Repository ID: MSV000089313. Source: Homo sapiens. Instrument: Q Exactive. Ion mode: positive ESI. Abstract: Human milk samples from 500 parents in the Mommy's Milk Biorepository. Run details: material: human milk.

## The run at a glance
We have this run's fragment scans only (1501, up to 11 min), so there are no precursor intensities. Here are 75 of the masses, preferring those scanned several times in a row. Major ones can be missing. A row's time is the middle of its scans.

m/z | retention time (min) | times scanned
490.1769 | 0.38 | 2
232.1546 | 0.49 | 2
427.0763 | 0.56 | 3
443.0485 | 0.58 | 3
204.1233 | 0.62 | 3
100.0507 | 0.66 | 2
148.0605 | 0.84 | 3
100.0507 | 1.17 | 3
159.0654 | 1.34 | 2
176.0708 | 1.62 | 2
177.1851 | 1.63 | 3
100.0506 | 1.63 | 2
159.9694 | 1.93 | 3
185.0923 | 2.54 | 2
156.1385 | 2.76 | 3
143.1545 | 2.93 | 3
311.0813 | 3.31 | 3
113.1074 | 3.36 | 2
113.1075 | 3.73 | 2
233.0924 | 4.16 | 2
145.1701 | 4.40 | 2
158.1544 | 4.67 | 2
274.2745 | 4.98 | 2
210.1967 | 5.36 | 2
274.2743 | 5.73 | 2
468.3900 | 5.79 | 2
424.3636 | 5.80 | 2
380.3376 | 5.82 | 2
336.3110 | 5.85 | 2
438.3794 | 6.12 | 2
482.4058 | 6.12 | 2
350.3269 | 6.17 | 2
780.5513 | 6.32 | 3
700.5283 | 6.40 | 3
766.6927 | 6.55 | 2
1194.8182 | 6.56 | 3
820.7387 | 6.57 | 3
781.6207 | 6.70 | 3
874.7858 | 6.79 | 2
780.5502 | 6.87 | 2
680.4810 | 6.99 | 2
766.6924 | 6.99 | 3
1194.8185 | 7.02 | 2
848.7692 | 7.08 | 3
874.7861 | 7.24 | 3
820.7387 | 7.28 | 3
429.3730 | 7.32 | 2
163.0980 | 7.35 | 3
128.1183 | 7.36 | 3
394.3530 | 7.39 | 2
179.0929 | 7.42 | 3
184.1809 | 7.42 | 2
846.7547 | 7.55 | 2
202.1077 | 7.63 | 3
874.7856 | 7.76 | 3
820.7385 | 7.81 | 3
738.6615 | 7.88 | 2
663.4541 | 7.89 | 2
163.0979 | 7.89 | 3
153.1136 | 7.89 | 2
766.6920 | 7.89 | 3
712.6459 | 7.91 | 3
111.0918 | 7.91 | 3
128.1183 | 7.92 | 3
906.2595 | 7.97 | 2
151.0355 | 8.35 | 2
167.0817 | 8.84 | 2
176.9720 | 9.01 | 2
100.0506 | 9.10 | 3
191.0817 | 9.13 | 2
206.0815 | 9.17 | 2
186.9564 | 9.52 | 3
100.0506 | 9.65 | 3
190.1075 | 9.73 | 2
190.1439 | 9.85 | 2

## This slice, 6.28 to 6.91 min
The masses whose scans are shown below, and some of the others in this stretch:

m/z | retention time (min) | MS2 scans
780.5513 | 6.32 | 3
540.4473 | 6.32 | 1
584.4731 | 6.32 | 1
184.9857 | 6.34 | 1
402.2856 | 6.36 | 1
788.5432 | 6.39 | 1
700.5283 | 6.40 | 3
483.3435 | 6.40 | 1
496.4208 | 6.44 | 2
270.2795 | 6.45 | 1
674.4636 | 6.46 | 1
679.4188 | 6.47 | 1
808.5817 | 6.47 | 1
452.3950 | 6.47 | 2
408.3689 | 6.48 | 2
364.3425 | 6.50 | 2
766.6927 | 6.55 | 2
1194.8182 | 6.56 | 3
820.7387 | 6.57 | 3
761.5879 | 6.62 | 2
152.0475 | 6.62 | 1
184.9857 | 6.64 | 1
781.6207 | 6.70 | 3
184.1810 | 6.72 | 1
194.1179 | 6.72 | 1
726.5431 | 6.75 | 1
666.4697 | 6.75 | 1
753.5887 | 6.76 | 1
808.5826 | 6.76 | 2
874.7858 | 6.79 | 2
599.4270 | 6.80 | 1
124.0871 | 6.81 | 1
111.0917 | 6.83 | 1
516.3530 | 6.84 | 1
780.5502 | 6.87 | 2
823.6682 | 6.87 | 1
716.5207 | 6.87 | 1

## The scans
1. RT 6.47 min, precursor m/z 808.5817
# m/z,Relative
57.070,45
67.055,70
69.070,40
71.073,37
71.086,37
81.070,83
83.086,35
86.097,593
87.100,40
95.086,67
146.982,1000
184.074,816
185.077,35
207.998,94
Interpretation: Tentative composition C44H84NNaO8P+. Estimated probability 0.52.
Peak formulas, by exact mass:
m/z 207.998 C3H8NNaO6P+
m/z 146.982 C2H5NaO4P+
m/z 95.086 C7H11+
m/z 86.097 C5H12N+
m/z 81.070 C6H9+
m/z 67.055 C5H7+
m/z 57.070 C4H9+

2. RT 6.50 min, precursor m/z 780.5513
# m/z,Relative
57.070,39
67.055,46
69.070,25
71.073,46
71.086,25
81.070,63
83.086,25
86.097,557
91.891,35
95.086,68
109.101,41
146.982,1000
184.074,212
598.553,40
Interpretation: Tentative composition C44H79NO8P+. Much of the strong signal is not assigned to this ion.

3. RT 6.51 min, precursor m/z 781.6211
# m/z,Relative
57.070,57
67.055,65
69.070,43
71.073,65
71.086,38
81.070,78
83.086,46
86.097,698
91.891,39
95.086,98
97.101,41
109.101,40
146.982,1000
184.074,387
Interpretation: Fragments with one fitting formula: 95.086 C7H11+, 86.097 C5H12N+, 81.070 C6H9+, 67.055 C5H7+, 57.070 C4H9+.

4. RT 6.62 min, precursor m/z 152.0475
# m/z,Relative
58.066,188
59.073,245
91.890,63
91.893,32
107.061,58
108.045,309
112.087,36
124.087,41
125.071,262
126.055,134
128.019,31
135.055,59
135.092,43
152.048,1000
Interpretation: Tentative composition C6H11KNO+. This ion alone may not settle the call.

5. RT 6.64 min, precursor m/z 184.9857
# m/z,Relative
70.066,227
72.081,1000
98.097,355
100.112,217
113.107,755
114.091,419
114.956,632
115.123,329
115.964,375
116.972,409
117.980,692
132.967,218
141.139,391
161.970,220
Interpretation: Likely inorganic or metal-containing ion. A better scan would help confirm this. Estimated probability 0.78.

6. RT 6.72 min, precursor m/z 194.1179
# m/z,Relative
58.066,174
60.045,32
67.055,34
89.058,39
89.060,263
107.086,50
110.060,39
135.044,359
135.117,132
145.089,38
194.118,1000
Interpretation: Tentatively 1,3-Benzodioxolylbutanamine, CCC(N)Cc1ccc2c(c1)OCO2 (C11H15NO2, [M+H]+). Estimated probability 0.53.
Peak formulas, by exact mass:
m/z 194.118 C11H16NO2+ precursor
m/z 145.089 C10H11N+•
m/z 135.117 C10H15+
m/z 135.044 C8H7O2+
m/z 110.060 C6H8NO+
m/z 107.086 C8H11+
m/z 67.055 C5H7+
m/z 60.045 C2H6NO+
m/z 58.066 C3H8N+
Structure candidates, most likely first:
1,3-Benzodioxolylbutanamine, CCC(N)Cc1ccc2c(c1)OCO2 as [M+H]+, p=53%
(3-carboxyphenyl)methyl-trimethylazanium, C[N+](C)(C)Cc1cccc(C(=O)O)c1 as [M]+, p=5%
none of these, p=42%

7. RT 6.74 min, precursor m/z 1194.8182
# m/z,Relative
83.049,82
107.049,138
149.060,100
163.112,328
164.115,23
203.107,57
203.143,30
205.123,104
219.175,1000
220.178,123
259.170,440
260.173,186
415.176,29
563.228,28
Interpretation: Likely Antioxidant 1010, CC(C)(C)c1cc(CCC(=O)OCC(COC(=O)CCc2cc(C(C)(C)C)c(O)c(C(C)(C)C)c2)(COC(=O)CCc2cc(C(C)(C)C)c(O)c(C(C)(C)C)c2)COC(=O)CCc2cc(C(C)(C)C)c(O)c(C(C)(C)C)c2)cc(C(C)(C)C)c1O (C73H108O12, [M+NH4]+). Estimated probability 0.73.
Peak formulas, by exact mass:
m/z 259.170 C17H23O2+
m/z 219.175 C15H23O+ from *Cc1cc(C(C)(C)C)c(O)c(C(C)(C)C)c1
m/z 205.123 C13H17O2+
m/z 203.107 C13H15O2+
m/z 163.112 C11H15O+
m/z 149.060 C9H9O2+
m/z 107.049 C7H7O+ hydroxybenzyl
m/z 83.049 C5H7O+
Structure candidates for C73H108O12 [M+NH4]+, most likely first:
Antioxidant 1010, CC(C)(C)c1cc(CCC(=O)OCC(COC(=O)CCc2cc(C(C)(C)C)c(O)c(C(C)(C)C)c2)(COC(=O)CCc2cc(C(C)(C)C)c(O)c(C(C)(C)C)c2)COC(=O)CCc2cc(C(C)(C)C)c(O)c(C(C)(C)C)c2)cc(C(C)(C)C)c1O, p=73%
none of these, p=27%

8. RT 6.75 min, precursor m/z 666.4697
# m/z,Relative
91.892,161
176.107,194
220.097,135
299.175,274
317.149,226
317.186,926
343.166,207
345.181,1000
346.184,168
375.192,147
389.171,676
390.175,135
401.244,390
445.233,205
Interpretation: Tentative composition C36H64N3O8+. Estimated probability 0.63.
Peak formulas, by exact mass:
m/z 345.181 C19H25N2O4+
m/z 343.166 C19H23N2O4+
m/z 317.186 C18H25N2O3+
m/z 299.175 C18H23N2O2+
m/z 220.097 C12H14NO3+
m/z 176.107 C11H14NO+

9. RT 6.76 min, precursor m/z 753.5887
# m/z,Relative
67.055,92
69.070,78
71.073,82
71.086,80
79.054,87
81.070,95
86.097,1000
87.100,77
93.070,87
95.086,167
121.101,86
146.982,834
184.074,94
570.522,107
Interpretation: A weak lead: SM 36:1;O2, C41H83N2O6P, [M+Na]+. Estimated probability 0.54.
Peak formulas, by exact mass:
m/z 570.522 C36H69NNaO2+
m/z 146.982 C2H5NaO4P+
m/z 121.101 C9H13+
m/z 95.086 C7H11+
m/z 93.070 C7H9+
m/z 86.097 C5H12N+
m/z 81.070 C6H9+
m/z 79.054 C6H7+
m/z 71.086 C5H11+
m/z 69.070 C5H9+
m/z 67.055 C5H7+

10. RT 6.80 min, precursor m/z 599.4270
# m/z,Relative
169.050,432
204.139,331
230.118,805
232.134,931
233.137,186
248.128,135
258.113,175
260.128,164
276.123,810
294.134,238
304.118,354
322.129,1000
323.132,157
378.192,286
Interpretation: Fragments with one fitting formula: 169.050 C8H9O4+.

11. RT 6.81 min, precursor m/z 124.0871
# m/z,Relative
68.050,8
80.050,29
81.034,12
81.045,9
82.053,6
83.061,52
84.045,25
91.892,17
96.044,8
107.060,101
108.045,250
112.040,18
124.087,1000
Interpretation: C6H10N3+; most likely C6H9N3 as [M+H]+. No structure assigned.

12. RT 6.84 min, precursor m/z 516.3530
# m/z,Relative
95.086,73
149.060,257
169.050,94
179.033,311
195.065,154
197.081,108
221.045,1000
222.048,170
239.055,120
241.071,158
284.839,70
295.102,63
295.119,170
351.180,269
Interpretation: C27H50NO8+; most likely C27H46O8 as [M+NH4]+. No structure assigned. Estimated probability 0.80.
Peak formulas, by exact mass:
m/z 241.071 C11H13O6+
m/z 239.055 C11H11O6+
m/z 221.045 C11H9O5+
m/z 197.081 C10H13O4+
m/z 195.065 C10H11O4+
m/z 179.033 C9H7O4+
m/z 169.050 C8H9O4+
m/z 149.060 C9H9O2+
m/z 95.086 C7H11+

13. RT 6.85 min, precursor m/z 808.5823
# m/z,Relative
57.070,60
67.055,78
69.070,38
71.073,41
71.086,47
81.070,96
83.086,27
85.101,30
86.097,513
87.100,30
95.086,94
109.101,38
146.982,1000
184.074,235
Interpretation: Tentative composition C44H84NNaO8P+. Estimated probability 0.52.
Peak formulas, by exact mass:
m/z 146.982 C2H5NaO4P+
m/z 95.086 C7H11+
m/z 86.097 C5H12N+
m/z 81.070 C6H9+
m/z 71.086 C5H11+
m/z 67.055 C5H7+
m/z 57.070 C4H9+

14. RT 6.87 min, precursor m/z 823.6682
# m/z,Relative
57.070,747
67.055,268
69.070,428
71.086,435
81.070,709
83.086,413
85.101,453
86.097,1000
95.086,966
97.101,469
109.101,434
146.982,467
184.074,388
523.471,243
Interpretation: Fragments with one fitting formula: 109.101 C8H13+, 97.101 C7H13+, 95.086 C7H11+, 86.097 C5H12N+, 85.101 C6H13+, 83.086 C6H11+, 81.070 C6H9+, 71.086 C5H11+, 69.070 C5H9+, 67.055 C5H7+, 57.070 C4H9+.

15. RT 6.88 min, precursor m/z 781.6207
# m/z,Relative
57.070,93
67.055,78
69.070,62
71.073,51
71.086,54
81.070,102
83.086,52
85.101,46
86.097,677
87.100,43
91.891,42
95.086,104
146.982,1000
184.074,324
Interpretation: Fragments with one fitting formula: 95.086 C7H11+, 86.097 C5H12N+, 83.086 C6H11+, 81.070 C6H9+, 71.086 C5H11+, 69.070 C5H9+, 67.055 C5H7+, 57.070 C4H9+.

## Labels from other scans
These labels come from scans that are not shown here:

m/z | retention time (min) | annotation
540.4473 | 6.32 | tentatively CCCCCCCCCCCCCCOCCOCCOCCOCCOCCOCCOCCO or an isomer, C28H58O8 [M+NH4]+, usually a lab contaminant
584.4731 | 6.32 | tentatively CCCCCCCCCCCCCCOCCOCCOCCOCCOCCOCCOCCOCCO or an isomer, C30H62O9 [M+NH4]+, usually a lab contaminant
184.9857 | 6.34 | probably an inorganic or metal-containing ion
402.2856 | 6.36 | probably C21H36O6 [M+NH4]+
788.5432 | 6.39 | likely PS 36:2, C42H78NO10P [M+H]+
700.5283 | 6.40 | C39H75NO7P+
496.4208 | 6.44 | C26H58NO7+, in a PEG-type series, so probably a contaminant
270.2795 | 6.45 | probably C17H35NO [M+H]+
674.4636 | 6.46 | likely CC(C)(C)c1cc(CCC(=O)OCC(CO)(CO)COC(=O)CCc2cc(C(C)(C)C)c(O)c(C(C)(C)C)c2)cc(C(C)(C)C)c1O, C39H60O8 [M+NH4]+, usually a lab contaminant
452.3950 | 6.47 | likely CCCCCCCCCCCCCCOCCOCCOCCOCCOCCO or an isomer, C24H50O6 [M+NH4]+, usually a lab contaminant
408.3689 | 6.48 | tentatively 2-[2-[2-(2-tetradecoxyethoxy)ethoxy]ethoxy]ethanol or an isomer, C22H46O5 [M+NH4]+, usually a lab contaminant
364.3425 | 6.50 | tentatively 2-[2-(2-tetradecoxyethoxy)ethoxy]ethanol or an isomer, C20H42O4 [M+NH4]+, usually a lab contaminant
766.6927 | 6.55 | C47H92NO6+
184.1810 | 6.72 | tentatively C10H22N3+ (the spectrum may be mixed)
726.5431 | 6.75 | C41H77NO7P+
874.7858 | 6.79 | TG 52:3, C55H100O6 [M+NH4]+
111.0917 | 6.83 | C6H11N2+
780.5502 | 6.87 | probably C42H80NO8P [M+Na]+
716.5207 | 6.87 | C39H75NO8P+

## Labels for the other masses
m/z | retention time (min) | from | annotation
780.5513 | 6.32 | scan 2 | tentatively C44H79NO8P+ (the spectrum may be mixed)
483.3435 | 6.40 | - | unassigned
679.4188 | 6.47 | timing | probably [M+Na]+ of the molecule that gives 674.4636 (C39H60O8), usually a lab contaminant
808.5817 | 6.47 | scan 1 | tentatively C44H84NNaO8P+
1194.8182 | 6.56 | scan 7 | likely Antioxidant 1010, C73H108O12 [M+NH4]+, usually a lab contaminant
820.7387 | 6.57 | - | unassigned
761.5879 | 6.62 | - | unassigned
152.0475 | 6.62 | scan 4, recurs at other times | tentatively C6H11KNO+ (perhaps background, or a peak's tail)
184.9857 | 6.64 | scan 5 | probably an inorganic or metal-containing ion
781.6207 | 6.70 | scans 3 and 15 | unassigned
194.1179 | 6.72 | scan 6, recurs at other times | tentatively 1,3-Benzodioxolylbutanamine, C11H15NO2 [M+H]+ (perhaps background, or a peak's tail)
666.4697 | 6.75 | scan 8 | tentatively C36H64N3O8+
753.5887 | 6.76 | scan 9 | tentatively SM 36:1;O2, C41H83N2O6P [M+Na]+
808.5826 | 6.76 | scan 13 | tentatively C44H84NNaO8P+
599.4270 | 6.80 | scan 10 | unassigned
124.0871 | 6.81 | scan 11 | probably C6H9N3 [M+H]+
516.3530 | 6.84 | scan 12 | probably C27H46O8 [M+NH4]+
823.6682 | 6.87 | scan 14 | unassigned

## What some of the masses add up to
- At 6.46 min, 2 masses probably come from one molecule, likely CC(C)(C)c1cc(CCC(=O)OCC(CO)(CO)COC(=O)CCc2cc(C(C)(C)C)c(O)c(C(C)(C)C)c2)cc(C(C)(C)C)c1O (C39H60O8), usually a lab contaminant: 674.4636 [M+NH4]+ and 679.4188 [M+Na]+.